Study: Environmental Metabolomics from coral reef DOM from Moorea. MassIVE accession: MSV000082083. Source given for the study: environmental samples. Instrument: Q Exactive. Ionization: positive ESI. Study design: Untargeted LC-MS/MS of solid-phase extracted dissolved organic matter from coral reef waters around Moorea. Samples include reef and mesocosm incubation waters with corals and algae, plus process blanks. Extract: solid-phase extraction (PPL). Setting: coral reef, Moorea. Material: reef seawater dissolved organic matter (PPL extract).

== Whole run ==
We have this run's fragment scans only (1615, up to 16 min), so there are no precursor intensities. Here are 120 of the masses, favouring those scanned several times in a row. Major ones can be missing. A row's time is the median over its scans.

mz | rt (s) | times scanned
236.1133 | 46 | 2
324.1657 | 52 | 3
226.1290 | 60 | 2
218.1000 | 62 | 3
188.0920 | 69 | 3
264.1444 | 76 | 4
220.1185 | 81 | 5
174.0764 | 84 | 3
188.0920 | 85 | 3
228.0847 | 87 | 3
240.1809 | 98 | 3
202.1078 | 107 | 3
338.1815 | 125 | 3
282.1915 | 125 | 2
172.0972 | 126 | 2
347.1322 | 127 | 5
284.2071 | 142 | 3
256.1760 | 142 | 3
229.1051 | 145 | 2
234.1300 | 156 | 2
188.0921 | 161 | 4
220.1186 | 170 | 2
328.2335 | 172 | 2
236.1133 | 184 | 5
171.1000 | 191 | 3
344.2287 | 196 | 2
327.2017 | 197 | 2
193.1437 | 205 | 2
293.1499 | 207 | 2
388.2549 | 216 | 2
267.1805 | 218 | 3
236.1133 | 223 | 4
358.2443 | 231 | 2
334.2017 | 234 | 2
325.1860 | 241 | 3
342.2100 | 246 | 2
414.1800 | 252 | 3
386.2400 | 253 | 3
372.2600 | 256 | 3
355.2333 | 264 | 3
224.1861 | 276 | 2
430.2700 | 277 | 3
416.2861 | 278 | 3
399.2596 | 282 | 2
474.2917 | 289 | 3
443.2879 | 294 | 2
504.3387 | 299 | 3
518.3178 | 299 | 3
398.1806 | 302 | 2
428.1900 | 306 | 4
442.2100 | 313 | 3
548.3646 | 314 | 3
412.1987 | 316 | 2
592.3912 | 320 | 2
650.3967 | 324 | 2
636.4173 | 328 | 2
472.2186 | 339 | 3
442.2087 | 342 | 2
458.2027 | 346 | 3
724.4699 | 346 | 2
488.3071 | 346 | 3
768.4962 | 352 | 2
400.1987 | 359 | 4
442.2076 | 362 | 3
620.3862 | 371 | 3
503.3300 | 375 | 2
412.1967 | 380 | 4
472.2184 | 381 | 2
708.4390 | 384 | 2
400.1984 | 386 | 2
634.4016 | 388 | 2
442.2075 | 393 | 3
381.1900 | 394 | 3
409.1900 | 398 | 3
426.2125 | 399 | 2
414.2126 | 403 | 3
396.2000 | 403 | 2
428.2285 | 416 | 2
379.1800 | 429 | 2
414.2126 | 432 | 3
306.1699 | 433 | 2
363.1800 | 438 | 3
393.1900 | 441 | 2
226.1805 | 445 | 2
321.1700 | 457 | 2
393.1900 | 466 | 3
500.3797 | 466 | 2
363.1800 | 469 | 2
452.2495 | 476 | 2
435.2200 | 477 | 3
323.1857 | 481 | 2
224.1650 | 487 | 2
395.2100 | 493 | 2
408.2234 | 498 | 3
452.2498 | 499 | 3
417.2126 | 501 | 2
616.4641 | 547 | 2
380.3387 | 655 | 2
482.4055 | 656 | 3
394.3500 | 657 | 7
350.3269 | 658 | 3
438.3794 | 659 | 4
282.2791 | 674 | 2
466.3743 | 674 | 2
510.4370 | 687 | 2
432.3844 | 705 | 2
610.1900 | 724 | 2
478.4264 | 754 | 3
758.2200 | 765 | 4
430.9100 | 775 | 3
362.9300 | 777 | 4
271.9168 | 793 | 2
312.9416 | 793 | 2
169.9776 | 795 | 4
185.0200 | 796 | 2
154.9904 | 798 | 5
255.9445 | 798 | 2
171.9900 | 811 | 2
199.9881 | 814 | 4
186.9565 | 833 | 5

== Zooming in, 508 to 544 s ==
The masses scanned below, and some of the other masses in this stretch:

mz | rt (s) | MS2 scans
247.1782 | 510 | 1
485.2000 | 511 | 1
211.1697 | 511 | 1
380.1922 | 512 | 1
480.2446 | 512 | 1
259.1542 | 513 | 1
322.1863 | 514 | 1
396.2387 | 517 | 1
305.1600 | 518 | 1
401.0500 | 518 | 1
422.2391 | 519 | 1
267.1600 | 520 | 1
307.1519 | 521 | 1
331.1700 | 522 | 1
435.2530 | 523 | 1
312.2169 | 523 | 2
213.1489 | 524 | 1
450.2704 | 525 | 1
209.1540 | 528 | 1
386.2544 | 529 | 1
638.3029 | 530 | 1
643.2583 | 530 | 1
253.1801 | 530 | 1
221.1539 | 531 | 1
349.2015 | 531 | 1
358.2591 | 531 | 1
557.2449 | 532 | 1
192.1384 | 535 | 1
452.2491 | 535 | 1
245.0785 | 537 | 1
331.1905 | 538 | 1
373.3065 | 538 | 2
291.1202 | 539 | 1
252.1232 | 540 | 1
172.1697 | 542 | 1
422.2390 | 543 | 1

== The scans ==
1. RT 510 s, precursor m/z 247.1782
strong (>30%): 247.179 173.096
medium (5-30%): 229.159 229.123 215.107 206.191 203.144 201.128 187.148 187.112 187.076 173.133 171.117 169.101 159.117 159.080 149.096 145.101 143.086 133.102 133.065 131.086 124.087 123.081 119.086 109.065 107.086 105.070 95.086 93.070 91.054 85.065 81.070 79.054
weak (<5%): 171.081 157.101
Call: The ion is C13H24N2NaO+. Another ion of the same compound would help confirm this.

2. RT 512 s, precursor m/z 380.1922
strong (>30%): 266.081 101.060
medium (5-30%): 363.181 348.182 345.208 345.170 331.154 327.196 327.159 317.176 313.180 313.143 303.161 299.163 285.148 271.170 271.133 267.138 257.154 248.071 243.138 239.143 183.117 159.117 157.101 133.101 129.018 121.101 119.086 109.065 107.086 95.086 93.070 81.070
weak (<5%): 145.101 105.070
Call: The ion is C16H30NO9+. This scan alone may not settle the call. Much of the strong signal is not assigned to this ion.

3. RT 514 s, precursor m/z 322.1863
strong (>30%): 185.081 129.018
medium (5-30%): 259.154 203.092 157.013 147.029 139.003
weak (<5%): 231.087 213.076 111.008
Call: Tentatively 1,3-Dibutyl citrate, CCCCOC(=O)CC(O)(CC(=O)OCCCC)C(=O)O or a related isomer (C14H24O7, [M+NH4]+). Likely class: Carboxylic acids and derivatives.
Possible structures for C14H24O7 [M+NH4]+ (probability):
- 0.28 1,3-Dibutyl citrate, CCCCOC(=O)CC(O)(CC(=O)OCCCC)C(=O)O
- 0.09 5-butoxy-3-butoxycarbonyl-3-hydroxy-5-oxopentanoic acid, CCCCOC(=O)CC(O)(CC(=O)O)C(=O)OCCCC
- 0.63 something else
Peaks:
- 129.018 = C5H5O4+
- 147.029 = C5H7O5+
- 157.013 = C6H5O5+
- 203.092 = C9H15O5+
- 259.154 = C13H23O5+ (loss of CH5NO2)

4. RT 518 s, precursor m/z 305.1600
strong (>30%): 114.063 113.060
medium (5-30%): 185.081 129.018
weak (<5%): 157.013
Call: Ion C14H25O7+, likely [M+H]+ of C14H24O7; structure open. Likely class: Carboxylic acids and derivatives.
Possible structures for C14H24O7 [M+H]+ (probability):
- 0.18 5-butoxy-3-butoxycarbonyl-3-hydroxy-5-oxopentanoic acid, CCCCOC(=O)CC(O)(CC(=O)O)C(=O)OCCCC
- 0.10 1,3-Dibutyl citrate, CCCCOC(=O)CC(O)(CC(=O)OCCCC)C(=O)O
- 0.08 CCCCOC(=O)CC(O)(CC(=O)OCC)C(=O)OCC
- 0.64 something else
Peaks:
- 113.060 = C6H9O2+
- 129.018 = C5H5O4+
- 185.081 = C9H13O4+

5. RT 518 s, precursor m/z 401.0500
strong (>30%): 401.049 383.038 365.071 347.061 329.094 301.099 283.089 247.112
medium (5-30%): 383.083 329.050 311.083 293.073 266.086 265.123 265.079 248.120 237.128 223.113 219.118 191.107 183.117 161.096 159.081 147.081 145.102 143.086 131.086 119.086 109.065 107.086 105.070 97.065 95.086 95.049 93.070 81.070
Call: Best ion formula, uncertain: C25H15Cl2O+.

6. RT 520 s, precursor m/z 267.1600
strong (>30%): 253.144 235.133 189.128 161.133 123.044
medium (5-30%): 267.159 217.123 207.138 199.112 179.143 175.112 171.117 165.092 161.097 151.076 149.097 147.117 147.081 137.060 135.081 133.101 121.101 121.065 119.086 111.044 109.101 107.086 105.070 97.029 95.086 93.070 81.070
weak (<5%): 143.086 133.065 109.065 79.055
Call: Ion C15H23O4+, likely [M+H]+ of C15H22O4; structure open.
Peaks:
- 79.055 = C6H7+
- 81.070 = C6H9+
- 93.070 = C7H9+
- 95.086 = C7H11+
- 97.029 = C5H5O2+
- 105.070 = C8H9+
- 107.086 = C8H11+
- 109.065 = C7H9O+
- 109.101 = C8H13+
- 111.044 = C6H7O2+
- 119.086 = C9H11+
- 121.065 = C8H9O+
- 121.101 = C9H13+
- 123.044 = C7H7O2+
- 133.065 = C9H9O+
- 133.101 = C10H13+
- 135.081 = C9H11O+
- 137.060 = C8H9O2+
- 143.086 = C11H11+
- 147.081 = C10H11O+
- 147.117 = C11H15+
- 149.097 = C10H13O+
- 151.076 = C9H11O2+
- 161.097 = C11H13O+
- 161.133 = C12H17+
- 165.092 = C10H13O2+
- 171.117 = C13H15+
- 175.112 = C12H15O+ (loss of C3H8O3)
- 179.143 = C12H19O+ (loss of C3H4O3)
- 189.128 = C13H17O+ (loss of C2H6O3)
- 199.112 = C14H15O+
- 207.138 = C13H19O2+ (loss of C2H4O2)
- 217.123 = C14H17O2+
- 235.133 = C14H19O3+ (loss of CH4O)
- 253.144 = C14H21O4+ (loss of CH2)
- 267.159 = C15H23O4+ precursor

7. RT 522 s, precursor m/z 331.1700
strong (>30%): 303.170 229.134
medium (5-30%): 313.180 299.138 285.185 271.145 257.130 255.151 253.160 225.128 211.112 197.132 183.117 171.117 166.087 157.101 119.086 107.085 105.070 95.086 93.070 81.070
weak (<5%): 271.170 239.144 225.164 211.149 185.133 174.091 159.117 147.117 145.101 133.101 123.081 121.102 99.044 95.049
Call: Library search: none. No confident formula. Small ions: 171.117 C13H15+, 166.087 C9H12NO2+, 119.086 C9H11+, 107.085 C8H11+, 105.070 C8H9+, 95.086 C7H11+, 93.070 C7H9+, 81.070 C6H9+.

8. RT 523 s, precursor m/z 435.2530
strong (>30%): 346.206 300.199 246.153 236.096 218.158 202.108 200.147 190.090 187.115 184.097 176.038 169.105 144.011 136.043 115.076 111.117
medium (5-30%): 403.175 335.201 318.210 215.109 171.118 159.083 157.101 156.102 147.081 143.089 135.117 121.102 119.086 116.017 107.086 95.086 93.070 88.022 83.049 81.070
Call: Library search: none. Candidate ion formulas, none certain: C20H39N2O6S+ 0.65. If right, neutral C20H38N2O6S, [M+H]+. If C20H39N2O6S+: peaks explained: 335.201 C15H31N2O4S+, 318.210 C16H32NO3S+, 300.199 C16H30NO2S+, 246.153 C12H24NO2S+, 236.096 C9H18NO4S+, 218.158 C11H24NOS+, 202.108 C9H16NO4+, 200.147 C11H22NS+, 190.090 C8H16NO2S+, 187.115 C10H19OS+, 184.097 C9H14NO3+, 176.038 C6H10NO3S+, 169.105 C10H17S+, 157.101 C12H13+, 156.102 C8H14NO2+, 147.081 C10H11O+, 144.011 C5H6NO2S+, 143.089 C8H15S+, 136.043 C4H10NO2S+, 135.117 C10H15+, 121.102 C9H13+, 119.086 C9H11+, 116.017 C4H6NOS+, 115.076 C6H11O2+, 111.117 C8H15+, 107.086 C8H11+, 95.086 C7H11+, 93.070 C7H9+, 88.022 C3H6NS+, 83.049 C5H7O+, 81.070 C6H9+.

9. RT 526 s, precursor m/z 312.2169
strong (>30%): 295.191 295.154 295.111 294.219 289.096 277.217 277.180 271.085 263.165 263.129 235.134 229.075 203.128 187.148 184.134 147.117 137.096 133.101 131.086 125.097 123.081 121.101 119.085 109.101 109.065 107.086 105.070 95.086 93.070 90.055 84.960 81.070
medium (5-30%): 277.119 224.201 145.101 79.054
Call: Best ion formula, uncertain: C17H30NO4+.
Peaks:
- 79.054 = C6H7+
- 81.070 = C6H9+
- 90.055 = C3H8NO2+
- 93.070 = C7H9+
- 95.086 = C7H11+
- 105.070 = C8H9+
- 107.086 = C8H11+
- 109.065 = C7H9O+
- 109.101 = C8H13+
- 119.085 = C9H11+
- 121.101 = C9H13+
- 123.081 = C8H11O+
- 125.097 = C8H13O+
- 131.086 = C10H11+
- 133.101 = C10H13+
- 137.096 = C9H13O+
- 145.101 = C11H13+
- 147.117 = C11H15+
- 184.134 = C10H18NO2+
- 187.148 = C14H19+
- 203.128 = C10H19O4+
- 224.201 = C14H26NO+ (loss of C3H4O3)
- 235.134 = C14H19O3+
- 263.165 = C16H23O3+
- 277.180 = C17H25O3+ (loss of H2O + NH3)
- 295.191 = C17H27O4+ (loss of NH3)

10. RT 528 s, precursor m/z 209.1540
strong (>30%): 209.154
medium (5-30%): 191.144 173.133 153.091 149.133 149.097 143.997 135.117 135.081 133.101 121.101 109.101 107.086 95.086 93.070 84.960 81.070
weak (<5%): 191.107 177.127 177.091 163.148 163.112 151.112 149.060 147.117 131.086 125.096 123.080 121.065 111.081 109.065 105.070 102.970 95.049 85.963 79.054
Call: The ion is C13H21O2+.
Peaks:
- 79.054 = C6H7+
- 81.070 = C6H9+
- 93.070 = C7H9+
- 95.049 = C6H7O+
- 95.086 = C7H11+
- 105.070 = C8H9+
- 107.086 = C8H11+
- 109.065 = C7H9O+
- 109.101 = C8H13+
- 111.081 = C7H11O+ (loss of C6H10O)
- 121.065 = C8H9O+ (loss of C5H12O)
- 121.101 = C9H13+ (loss of C4H8O2)
- 123.080 = C8H11O+ (loss of C5H10O)
- 125.096 = C8H13O+ (loss of C5H8O)
- 131.086 = C10H11+
- 133.101 = C10H13+ (loss of C3H8O2)
- 135.081 = C9H11O+ (loss of C4H10O)
- 135.117 = C10H15+ (loss of C3H6O2)
- 147.117 = C11H15+ (loss of C2H6O2)
- 149.097 = C10H13O+ (loss of C3H8O)
- 149.133 = C11H17+ (loss of C2H4O2)
- 151.112 = C10H15O+ (loss of C3H6O)
- 153.091 = C9H13O2+ (loss of C4H8)
- 163.112 = C11H15O+ (loss of C2H6O)
- 163.148 = C12H19+ (loss of CH2O2)
- 173.133 = C13H17+ (loss of 2 H2O)
- 177.127 = C12H17O+ (loss of CH4O)
- 191.144 = C13H19O+ (loss of H2O)
- 209.154 = C13H21O2+ precursor

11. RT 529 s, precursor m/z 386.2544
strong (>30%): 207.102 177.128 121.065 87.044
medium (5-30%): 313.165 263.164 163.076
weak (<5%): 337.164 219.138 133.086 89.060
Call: Likely Cc1cc(CCC(=O)OCCOCCOCCO)cc(C(C)(C)C)c1O (C20H32O6, [M+NH4]+). Likely class: Benzene and substituted derivatives.
Possible structures for C20H32O6 [M+NH4]+ (probability):
- 0.80 Cc1cc(CCC(=O)OCCOCCOCCO)cc(C(C)(C)C)c1O
- 0.20 something else
Peaks:
- 87.044 = C4H7O2+
- 121.065 = C8H9O+
- 163.076 = C10H11O2+
- 177.128 = C12H17O+ from *Cc1cc(C)c(O)c(C(C)(C)C)c1
- 207.102 = C12H15O3+
- 313.165 = C16H25O6+ from *c1cc(CCC(=O)OCCOCCOCCO)cc(C)c1O

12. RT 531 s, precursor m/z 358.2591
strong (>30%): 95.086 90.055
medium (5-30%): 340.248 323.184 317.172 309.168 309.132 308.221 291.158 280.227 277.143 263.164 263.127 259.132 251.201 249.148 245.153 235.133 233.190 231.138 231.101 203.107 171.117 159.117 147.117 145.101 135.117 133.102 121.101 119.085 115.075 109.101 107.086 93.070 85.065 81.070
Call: Ion C19H36NO5+, likely [M+H]+ of C19H35NO5; structure open.
Possible structures for C19H35NO5 [M+H]+ (probability):
- 0.07 CC(NC(=O)CCCCCCCCC(=O)CCCCCCO)C(=O)O (in silico)
- 0.05 16-[[(1S)-1-carboxyethyl]amino]-16-oxohexadecanoic acid, CC(NC(=O)CCCCCCCCCCCCCCC(=O)O)C(=O)O (in silico)
- 0.03 COC(=O)CNC(=O)CCCCCCCCCCCCCCC(=O)O (in silico)
- 0.85 something else
Peaks:
- 81.070 = C6H9+
- 85.065 = C5H9O+
- 90.055 = C3H8NO2+
- 93.070 = C7H9+
- 95.086 = C7H11+
- 107.086 = C8H11+
- 109.101 = C8H13+
- 115.075 = C6H11O2+
- 119.085 = C9H11+
- 121.101 = C9H13+
- 133.102 = C10H13+
- 135.117 = C10H15+
- 145.101 = C11H13+
- 147.117 = C11H15+
- 159.117 = C12H15+
- 171.117 = C13H15+
- 233.190 = C16H25O+
- 245.153 = C16H21O2+
- 251.201 = C16H27O2+
- 263.164 = C16H23O3+
- 280.227 = C17H30NO2+ (loss of C2H6O3)
- 340.248 = C19H34NO4+ (loss of H2O)

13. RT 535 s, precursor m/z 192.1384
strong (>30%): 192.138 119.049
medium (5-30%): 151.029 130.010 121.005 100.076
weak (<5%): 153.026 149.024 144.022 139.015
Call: The ion is C12H18NO+.
Peaks:
- 100.076 = C5H10NO+ (loss of C7H8)
- 119.049 = C8H7O+ (loss of C4H11N)
- 192.138 = C12H18NO+ precursor

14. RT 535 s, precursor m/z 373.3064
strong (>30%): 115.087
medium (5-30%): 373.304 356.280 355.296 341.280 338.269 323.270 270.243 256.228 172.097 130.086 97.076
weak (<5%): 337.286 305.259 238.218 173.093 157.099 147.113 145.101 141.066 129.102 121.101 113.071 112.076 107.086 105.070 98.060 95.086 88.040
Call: Ion C20H41N2O4+, likely [M+H]+ of C20H40N2O4; structure open. Likely class: Carboxylic acids and derivatives.
Possible structures for C20H40N2O4 [M+H]+ (probability):
- 0.06 CCCCCCCCCCCCC(O)CC(=O)NC(CCCN)C(=O)O (in silico)
- 0.94 something else
Peaks:
- 97.076 = C5H9N2+
- 115.087 = C5H11N2O+
- 129.102 = C6H13N2O+
- 130.086 = C6H12NO2+
- 172.097 = C8H14NO3+
- 256.228 = C15H30NO2+
- 270.243 = C16H32NO2+
- 323.270 = C19H35N2O2+
- 338.269 = C20H36NO3+ (loss of H2O + NH3)
- 341.280 = C19H37N2O3+ (loss of CH4O)
- 355.296 = C20H39N2O3+ (loss of H2O)
- 356.280 = C20H38NO4+ (loss of NH3)
- 373.304 = C20H41N2O4+ precursor

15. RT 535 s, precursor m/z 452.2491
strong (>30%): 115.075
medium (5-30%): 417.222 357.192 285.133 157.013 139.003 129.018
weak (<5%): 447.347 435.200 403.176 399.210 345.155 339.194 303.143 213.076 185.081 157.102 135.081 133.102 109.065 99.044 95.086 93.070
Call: Ion C20H38NO10+, likely [M+NH4]+ of C20H34O10; structure open. Likely class: Carboxylic acids and derivatives.
Peaks:
- 115.075 = C6H11O2+
- 129.018 = C5H5O4+
- 157.013 = C6H5O5+
- 185.081 = C9H13O4+
- 357.192 = C18H29O7+

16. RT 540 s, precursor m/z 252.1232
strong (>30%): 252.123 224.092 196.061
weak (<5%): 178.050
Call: The ion is C13H18NO4+. Likely class: Pyridines and derivatives.
Peaks:
- 196.061 = C9H10NO4+ (loss of C4H8)
- 224.092 = C11H14NO4+ (loss of C2H4)
- 252.123 = C13H18NO4+ precursor

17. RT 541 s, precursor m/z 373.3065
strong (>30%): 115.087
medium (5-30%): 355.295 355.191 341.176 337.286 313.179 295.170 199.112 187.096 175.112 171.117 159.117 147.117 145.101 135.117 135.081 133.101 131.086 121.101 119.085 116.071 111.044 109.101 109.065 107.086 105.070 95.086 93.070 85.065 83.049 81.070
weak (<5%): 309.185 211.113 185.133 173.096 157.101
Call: Best ion formula, uncertain: C20H41N2O4+.
Peaks:
- 81.070 = C6H9+
- 83.049 = C5H7O+
- 85.065 = C5H9O+
- 93.070 = C7H9+
- 95.086 = C7H11+
- 105.070 = C8H9+
- 107.086 = C8H11+
- 109.065 = C7H9O+
- 109.101 = C8H13+
- 111.044 = C6H7O2+
- 115.087 = C5H11N2O+
- 116.071 = C5H10NO2+
- 119.085 = C9H11+
- 121.101 = C9H13+
- 131.086 = C10H11+
- 133.101 = C10H13+
- 135.081 = C9H11O+
- 135.117 = C10H15+
- 145.101 = C11H13+
- 147.117 = C11H15+
- 157.101 = C12H13+
- 159.117 = C12H15+
- 171.117 = C13H15+
- 173.096 = C12H13O+
- 175.112 = C12H15O+
- 185.133 = C14H17+
- 187.096 = C9H15O4+
- 199.112 = C14H15O+
- 337.286 = C20H37N2O2+ (loss of 2 H2O)
- 355.295 = C20H39N2O3+ (loss of H2O)

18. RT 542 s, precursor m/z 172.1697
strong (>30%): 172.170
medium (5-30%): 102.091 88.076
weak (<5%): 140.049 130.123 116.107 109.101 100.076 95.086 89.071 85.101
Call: Ion C10H22NO+, likely [M+H]+ of C10H21NO; structure open.
Possible structures for C10H21NO [M+H]+ (probability):
- 0.20 Decanamide, CCCCCCCCCC(N)=O
- 0.80 something else
Peaks:
- 85.101 = C6H13+ (loss of C4H9NO)
- 88.076 = C4H10NO+ (loss of C6H12)
- 100.076 = C5H10NO+ (loss of C5H12)
- 102.091 = C5H12NO+ (loss of C5H10)
- 116.107 = C6H14NO+ (loss of C4H8)
- 172.170 = C10H22NO+ precursor

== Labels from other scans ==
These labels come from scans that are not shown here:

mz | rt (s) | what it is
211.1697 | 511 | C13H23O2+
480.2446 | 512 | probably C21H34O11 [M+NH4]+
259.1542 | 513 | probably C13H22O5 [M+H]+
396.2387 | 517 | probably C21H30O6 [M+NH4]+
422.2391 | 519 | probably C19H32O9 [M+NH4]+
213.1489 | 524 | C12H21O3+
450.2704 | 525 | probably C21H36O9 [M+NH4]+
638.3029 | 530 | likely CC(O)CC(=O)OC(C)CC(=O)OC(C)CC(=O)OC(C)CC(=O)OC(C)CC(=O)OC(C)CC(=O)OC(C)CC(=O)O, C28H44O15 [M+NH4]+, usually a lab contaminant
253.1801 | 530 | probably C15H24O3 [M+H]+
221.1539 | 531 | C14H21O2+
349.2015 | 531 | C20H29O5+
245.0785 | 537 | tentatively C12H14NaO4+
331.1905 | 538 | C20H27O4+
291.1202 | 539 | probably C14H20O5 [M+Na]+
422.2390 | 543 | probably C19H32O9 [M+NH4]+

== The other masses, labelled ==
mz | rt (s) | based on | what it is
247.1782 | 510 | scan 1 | probably C13H24N2NaO+
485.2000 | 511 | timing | probably [M+Na]+ of the molecule that gives 480.2446 (C21H34O11)
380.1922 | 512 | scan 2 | probably C16H30NO9+ (the spectrum may be mixed)
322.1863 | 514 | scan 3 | tentatively 1,3-Dibutyl citrate or an isomer, C14H24O7 [M+NH4]+, usually a lab contaminant
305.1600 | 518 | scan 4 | probably C14H24O7 [M+H]+
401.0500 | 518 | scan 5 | tentatively C25H15Cl2O+
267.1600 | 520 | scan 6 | probably C15H22O4 [M+H]+
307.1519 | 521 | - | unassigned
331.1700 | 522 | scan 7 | unassigned
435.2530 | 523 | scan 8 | unassigned
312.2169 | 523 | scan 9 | tentatively C17H30NO4+
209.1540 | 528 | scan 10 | C13H21O2+
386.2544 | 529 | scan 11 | likely Cc1cc(CCC(=O)OCCOCCOCCO)cc(C(C)(C)C)c1O, C20H32O6 [M+NH4]+, usually a lab contaminant
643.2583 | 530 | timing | probably [M+Na]+ of the molecule that gives 638.3029 (C28H44O15), usually a lab contaminant
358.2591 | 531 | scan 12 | probably C19H35NO5 [M+H]+
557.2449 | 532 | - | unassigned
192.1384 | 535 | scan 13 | C12H18NO+
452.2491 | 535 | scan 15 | probably C20H34O10 [M+NH4]+
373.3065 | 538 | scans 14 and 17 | probably C20H40N2O4 [M+H]+
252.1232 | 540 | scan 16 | C13H18NO4+
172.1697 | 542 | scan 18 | probably C10H21NO [M+H]+

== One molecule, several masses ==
- At 512 s, 2 masses probably come from one molecule, C21H34O11: 480.2446 [M+NH4]+ and 485.2000 [M+Na]+.
- At 530 s, 2 masses probably come from one molecule, likely CC(O)CC(=O)OC(C)CC(=O)OC(C)CC(=O)OC(C)CC(=O)OC(C)CC(=O)OC(C)CC(=O)OC(C)CC(=O)O (C28H44O15), usually a lab contaminant: 638.3029 [M+NH4]+ and 643.2583 [M+Na]+.